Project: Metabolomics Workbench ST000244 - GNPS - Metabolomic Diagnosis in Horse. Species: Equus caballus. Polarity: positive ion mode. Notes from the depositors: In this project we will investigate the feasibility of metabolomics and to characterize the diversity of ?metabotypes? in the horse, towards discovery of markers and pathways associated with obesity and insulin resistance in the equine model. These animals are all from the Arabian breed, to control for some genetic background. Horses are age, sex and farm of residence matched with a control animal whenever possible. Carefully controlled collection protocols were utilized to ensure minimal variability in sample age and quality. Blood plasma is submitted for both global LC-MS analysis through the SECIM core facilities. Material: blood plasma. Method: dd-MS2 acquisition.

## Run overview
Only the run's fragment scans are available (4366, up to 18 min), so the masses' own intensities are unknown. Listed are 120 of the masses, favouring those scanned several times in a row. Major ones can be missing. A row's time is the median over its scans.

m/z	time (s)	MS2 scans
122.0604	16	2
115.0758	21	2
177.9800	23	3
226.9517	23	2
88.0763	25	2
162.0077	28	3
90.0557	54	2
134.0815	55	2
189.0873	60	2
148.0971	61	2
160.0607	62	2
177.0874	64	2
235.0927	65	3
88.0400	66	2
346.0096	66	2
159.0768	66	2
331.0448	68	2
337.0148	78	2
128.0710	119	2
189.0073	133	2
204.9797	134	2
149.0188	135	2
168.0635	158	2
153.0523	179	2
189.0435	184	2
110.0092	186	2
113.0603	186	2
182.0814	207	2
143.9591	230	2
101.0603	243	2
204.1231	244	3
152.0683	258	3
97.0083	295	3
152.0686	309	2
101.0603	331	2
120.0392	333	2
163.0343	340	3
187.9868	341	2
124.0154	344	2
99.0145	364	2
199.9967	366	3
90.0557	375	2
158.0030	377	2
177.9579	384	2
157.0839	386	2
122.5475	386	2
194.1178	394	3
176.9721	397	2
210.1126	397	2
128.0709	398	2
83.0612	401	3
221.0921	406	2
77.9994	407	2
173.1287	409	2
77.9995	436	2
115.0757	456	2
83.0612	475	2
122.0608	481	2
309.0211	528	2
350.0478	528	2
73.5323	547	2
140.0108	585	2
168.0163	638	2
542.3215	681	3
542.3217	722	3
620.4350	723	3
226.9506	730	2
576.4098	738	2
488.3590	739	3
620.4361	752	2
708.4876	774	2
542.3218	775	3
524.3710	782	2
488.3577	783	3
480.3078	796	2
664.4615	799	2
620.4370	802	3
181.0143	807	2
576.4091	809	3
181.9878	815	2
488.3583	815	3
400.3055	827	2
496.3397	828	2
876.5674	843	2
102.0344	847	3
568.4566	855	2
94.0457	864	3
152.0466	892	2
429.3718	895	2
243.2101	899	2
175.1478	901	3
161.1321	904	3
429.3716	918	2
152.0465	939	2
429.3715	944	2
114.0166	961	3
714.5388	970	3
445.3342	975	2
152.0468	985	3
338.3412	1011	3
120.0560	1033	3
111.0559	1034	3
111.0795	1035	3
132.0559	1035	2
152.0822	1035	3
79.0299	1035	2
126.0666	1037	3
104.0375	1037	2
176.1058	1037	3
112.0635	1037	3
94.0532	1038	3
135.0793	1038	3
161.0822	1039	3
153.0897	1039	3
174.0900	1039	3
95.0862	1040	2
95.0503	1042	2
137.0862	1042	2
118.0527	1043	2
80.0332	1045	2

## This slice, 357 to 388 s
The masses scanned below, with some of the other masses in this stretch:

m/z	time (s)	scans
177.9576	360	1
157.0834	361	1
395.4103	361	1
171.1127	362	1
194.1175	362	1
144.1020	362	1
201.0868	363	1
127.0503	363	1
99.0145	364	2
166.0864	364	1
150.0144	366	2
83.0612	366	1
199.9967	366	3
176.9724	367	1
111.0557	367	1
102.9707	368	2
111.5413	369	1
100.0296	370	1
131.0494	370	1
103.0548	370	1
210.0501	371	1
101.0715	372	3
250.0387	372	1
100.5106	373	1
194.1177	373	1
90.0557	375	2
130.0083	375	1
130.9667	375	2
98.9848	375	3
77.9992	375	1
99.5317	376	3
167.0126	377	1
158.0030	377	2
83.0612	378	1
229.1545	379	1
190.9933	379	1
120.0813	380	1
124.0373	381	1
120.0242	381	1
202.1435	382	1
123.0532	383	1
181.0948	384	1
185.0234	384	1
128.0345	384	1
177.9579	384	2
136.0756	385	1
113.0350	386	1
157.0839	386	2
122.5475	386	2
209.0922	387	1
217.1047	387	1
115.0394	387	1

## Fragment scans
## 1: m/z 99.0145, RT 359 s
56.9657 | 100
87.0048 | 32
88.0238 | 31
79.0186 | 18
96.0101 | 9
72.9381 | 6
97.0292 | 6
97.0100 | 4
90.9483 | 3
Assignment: No confident match or formula.

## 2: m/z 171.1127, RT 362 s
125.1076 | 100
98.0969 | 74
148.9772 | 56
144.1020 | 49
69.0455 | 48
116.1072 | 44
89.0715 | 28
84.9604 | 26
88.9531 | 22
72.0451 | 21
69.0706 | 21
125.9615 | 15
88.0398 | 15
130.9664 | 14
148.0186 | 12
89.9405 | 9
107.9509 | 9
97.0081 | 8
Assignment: C8H15N2O2+; most likely C8H14N2O2 as [M+H]+. No structure assigned. Likely class: Carboxylic acids and derivatives.
Peak assignments: 144.1020: C7H14NO2+ (loss of HCN); 125.1076: C7H13N2+ (loss of CH2O2); 116.1072: C6H14NO+ (loss of C2HNO); 98.0969: C6H12N+ (loss of C2H3NO2); 89.0715: C3H9N2O+ (loss of C5H6O); 88.0398: C3H6NO2+ (loss of C5H9N); 72.0451: C3H6NO+ (loss of C5H9NO); 69.0706: C5H9+ (loss of C3H6N2O2); 69.0455: C3H5N2+ (loss of C5H10O2)

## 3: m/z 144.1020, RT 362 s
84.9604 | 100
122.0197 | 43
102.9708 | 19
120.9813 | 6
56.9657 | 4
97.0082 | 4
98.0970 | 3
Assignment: Best ion formula, uncertain: C7H14NO2+. Much of the strong signal is not assigned to this ion.

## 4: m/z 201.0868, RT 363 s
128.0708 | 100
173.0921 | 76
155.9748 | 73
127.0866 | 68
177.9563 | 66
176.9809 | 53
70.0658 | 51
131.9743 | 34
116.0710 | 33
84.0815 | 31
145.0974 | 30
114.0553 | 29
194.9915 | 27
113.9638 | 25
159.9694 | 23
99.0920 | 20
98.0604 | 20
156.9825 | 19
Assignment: C8H13N2O4+; most likely C8H12N2O4 as [M+H]+. No structure assigned.
Peak assignments: 173.0921: C7H13N2O3+ (loss of CO); 145.0974: C6H13N2O2+ (loss of C2O2); 128.0708: C6H10NO2+ (loss of C2H3NO2); 127.0866: C6H11N2O+ (loss of C2H2O3); 116.0710: C5H10NO2+ (loss of C3H3NO2); 114.0553: C5H8NO2+ (loss of C3H5NO2); 99.0920: C5H11N2+ (loss of C3H2O4); 98.0604: C5H8NO+ (loss of C3H5NO3); 84.0815: C5H10N+ (loss of C3H3NO4); 70.0658: C4H8N+ (loss of C4H5NO4)

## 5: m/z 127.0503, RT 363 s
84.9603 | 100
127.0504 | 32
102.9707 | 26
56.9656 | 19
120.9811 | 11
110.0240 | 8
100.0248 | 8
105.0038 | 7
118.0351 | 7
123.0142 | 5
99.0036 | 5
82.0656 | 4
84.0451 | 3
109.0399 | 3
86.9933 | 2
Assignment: Composition C5H7N2O2+; not identified further. Much of the strong signal is not assigned to this ion.

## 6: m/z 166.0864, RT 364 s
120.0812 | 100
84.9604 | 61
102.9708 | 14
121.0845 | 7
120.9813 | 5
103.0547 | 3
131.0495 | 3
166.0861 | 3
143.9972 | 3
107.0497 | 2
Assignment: Likely Phenylalanine, NC(Cc1ccccc1)C(=O)O (C9H11NO2, [M+H]+).
Peak assignments: 166.0861: C9H12NO2+ (precursor); 120.0812: C8H10N+ phenylalanine immonium
Chance of each structure for C9H11NO2 [M+H]+: Phenylalanine, NC(Cc1ccccc1)C(=O)O: 0.83; something else: 0.17

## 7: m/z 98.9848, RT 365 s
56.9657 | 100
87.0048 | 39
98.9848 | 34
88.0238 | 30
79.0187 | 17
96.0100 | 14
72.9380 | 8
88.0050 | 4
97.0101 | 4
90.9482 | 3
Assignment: Best ion formula, uncertain: C2H4KO2+. Much of the strong signal is not assigned to this ion.

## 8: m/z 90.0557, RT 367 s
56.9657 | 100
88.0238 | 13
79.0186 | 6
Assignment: Best ion formula, uncertain: C3H8NO2+. Much of the strong signal is not assigned to this ion.

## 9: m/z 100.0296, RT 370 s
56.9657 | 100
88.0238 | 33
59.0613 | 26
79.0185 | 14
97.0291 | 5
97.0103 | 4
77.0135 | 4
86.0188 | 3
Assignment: Not annotated.

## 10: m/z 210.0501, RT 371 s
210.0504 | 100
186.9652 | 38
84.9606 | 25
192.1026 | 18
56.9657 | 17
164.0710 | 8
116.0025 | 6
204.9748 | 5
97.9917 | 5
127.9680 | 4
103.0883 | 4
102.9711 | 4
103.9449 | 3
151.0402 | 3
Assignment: Likely calcium adduct ion: CaC8H14N2S+.

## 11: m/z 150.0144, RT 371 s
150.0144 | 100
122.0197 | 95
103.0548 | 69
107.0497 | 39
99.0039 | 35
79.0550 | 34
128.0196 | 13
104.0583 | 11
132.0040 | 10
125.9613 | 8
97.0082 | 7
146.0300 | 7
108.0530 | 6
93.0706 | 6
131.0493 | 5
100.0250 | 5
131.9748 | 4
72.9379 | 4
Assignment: Mass differences fit H2O to 132.0040, CO to 122.0197.

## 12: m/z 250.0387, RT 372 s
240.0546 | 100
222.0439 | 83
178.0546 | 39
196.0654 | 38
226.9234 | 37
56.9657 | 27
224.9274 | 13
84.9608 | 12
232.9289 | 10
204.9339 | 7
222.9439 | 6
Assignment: Likely calcium adduct ion: CaC10H12NO4+.

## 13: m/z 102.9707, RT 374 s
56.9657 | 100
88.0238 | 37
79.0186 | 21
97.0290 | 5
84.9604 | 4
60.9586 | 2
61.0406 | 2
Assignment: Likely calcium adduct ion: CaC2H2NNa+.

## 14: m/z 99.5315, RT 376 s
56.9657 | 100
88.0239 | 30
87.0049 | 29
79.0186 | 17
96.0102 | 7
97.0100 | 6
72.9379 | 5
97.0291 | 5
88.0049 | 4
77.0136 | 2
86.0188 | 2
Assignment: No confident match or formula.

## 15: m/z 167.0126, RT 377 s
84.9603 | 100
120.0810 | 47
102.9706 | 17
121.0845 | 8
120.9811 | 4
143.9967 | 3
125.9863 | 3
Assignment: Likely calcium adduct ion: CaC5H7N2O2+.

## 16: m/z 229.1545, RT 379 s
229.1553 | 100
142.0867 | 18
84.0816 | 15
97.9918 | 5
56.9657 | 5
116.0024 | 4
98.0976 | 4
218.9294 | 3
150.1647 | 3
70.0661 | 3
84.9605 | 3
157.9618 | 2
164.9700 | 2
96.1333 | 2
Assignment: C11H21N2O3+; most likely C11H20N2O3 as [M+H]+. No structure assigned.
Peak assignments: 229.1553: C11H21N2O3+ (precursor); 142.0867: C7H12NO2+ (loss of C4H9NO); 98.0976: C6H12N+ (loss of C5H9NO3); 84.0816: C5H10N+ (loss of C6H11NO3); 70.0661: C4H8N+ (loss of C7H13NO3)

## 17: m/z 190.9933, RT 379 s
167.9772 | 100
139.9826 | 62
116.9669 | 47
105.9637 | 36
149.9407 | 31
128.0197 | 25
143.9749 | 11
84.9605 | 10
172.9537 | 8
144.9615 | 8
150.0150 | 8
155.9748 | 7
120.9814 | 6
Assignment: Likely inorganic or metal-containing ion.

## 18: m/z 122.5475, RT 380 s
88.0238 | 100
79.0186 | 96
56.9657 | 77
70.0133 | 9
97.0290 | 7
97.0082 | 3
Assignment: No confident match or formula.

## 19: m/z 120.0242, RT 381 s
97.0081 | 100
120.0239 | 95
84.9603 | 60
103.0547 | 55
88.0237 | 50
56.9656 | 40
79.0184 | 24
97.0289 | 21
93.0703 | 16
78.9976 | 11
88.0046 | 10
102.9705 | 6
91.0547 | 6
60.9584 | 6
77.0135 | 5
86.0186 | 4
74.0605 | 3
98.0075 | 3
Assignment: Unassigned.

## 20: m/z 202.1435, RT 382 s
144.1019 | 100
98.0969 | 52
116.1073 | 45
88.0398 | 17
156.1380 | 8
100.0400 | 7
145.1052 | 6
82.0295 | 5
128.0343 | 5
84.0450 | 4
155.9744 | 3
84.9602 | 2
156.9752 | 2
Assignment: C10H20NO3+; most likely C10H19NO3 as [M+H]+. No structure assigned.
Peak assignments: 156.1380: C9H18NO+ (loss of CH2O2); 144.1019: C7H14NO2+ (loss of C3H6O); 116.1073: C6H14NO+ (loss of C4H6O2); 100.0400: C4H6NO2+ (loss of C6H14O); 98.0969: C6H12N+ (loss of C4H8O3); 88.0398: C3H6NO2+ (loss of C7H14O); 84.0450: C4H6NO+ (loss of C6H14O2); 82.0295: C4H4NO+
Chance of each structure for C10H19NO3 [M+H]+: CCC(C)C(NCCC(C)=O)C(=O)O (in silico): 0.20; CC(=O)CC(C)NC(C(=O)O)C(C)C: 0.08; something else: 0.72

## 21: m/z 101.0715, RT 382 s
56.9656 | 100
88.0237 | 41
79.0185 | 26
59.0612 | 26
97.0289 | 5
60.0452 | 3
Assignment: Best ion formula, uncertain: C4H9N2O+. This spectrum alone may not be enough to confirm it. Much of the strong signal is not assigned to this ion.

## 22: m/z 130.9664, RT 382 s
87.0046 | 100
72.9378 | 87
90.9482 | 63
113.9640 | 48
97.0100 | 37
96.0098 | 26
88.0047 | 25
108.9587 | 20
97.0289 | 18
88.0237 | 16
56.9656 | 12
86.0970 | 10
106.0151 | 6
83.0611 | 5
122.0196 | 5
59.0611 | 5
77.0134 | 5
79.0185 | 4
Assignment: Likely iron adduct ion: FeC2H5NO2+.

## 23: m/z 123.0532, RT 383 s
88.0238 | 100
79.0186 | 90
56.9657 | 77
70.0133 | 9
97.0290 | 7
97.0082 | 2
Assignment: Unknown.

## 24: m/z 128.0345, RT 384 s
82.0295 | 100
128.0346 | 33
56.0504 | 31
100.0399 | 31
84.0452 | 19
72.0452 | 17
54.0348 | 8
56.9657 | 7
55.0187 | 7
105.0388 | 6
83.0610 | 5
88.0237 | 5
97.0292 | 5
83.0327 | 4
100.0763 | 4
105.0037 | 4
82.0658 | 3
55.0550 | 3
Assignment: Composition C5H6NO3+; not identified further.
Peak assignments: 128.0346: C5H6NO3+ (precursor); 100.0399: C4H6NO2+ (loss of CO); 84.0452: C4H6NO+ (loss of CO2); 82.0295: C4H4NO+ (loss of CH2O2); 72.0452: C3H6NO+ (loss of C2O2); 56.0504: C3H6N+ (loss of C2O3); 55.0187: C3H3O+ (loss of C2H3NO2); 54.0348: C3H4N+ (loss of C2H2O3)

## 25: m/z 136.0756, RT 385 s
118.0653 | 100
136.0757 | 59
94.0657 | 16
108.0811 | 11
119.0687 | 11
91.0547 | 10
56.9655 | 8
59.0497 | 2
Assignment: Composition C8H10NO+; not identified further. Possibly formed in the source.
Peak assignments: 136.0757: C8H10NO+ (precursor); 118.0653: C8H8N+ (loss of H2O); 108.0811: C7H10N+ (loss of CO); 94.0657: C6H8N+ (loss of C2H2O); 91.0547: C7H7+ (loss of CH3NO)

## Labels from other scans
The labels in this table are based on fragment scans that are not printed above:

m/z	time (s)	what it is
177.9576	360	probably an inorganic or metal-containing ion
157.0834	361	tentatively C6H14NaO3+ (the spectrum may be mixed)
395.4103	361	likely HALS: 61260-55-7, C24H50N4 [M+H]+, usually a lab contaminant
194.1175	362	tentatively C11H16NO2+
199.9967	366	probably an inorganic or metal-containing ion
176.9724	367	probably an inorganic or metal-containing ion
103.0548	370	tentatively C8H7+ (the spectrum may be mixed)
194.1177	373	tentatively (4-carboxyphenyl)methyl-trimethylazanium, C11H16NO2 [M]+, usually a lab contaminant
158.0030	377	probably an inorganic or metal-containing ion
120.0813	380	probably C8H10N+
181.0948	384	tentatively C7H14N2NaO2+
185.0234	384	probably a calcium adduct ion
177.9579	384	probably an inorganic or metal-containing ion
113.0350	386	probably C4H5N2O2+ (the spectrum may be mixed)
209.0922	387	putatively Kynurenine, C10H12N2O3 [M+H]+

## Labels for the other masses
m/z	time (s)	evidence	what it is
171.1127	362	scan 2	probably C8H14N2O2 [M+H]+
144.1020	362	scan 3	tentatively C7H14NO2+ (the spectrum may be mixed)
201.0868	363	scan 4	probably C8H12N2O4 [M+H]+
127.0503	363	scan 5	probably C5H7N2O2+ (the spectrum may be mixed)
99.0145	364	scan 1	unassigned
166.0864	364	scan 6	likely Phenylalanine, C9H11NO2 [M+H]+
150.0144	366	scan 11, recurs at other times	unassigned (perhaps background, or a peak's tail)
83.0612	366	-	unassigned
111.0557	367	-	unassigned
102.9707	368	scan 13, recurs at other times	probably a calcium adduct ion (perhaps background, or a peak's tail)
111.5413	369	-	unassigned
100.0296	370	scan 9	unassigned
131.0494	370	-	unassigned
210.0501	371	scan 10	probably a calcium adduct ion
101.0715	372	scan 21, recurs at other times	tentatively C4H9N2O+ (the spectrum may be mixed) (perhaps background, or a peak's tail)
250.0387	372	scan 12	probably a calcium adduct ion
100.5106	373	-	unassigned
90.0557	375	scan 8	tentatively C3H8NO2+ (the spectrum may be mixed)
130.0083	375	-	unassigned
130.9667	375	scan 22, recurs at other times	probably an iron adduct ion (perhaps background, or a peak's tail)
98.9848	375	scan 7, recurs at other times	tentatively C2H4KO2+ (the spectrum may be mixed) (perhaps background, or a peak's tail)
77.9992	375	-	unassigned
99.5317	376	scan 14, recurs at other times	unassigned (perhaps background, or a peak's tail)
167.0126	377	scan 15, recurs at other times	probably a calcium adduct ion (perhaps background, or a peak's tail)
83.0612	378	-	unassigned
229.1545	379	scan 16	probably C11H20N2O3 [M+H]+
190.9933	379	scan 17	probably an inorganic or metal-containing ion
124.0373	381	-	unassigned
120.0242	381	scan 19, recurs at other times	unassigned (perhaps background, or a peak's tail)
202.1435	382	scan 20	probably C10H19NO3 [M+H]+
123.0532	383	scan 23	unassigned
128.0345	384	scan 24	C5H6NO3+
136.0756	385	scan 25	C8H10NO+
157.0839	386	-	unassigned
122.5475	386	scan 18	unassigned
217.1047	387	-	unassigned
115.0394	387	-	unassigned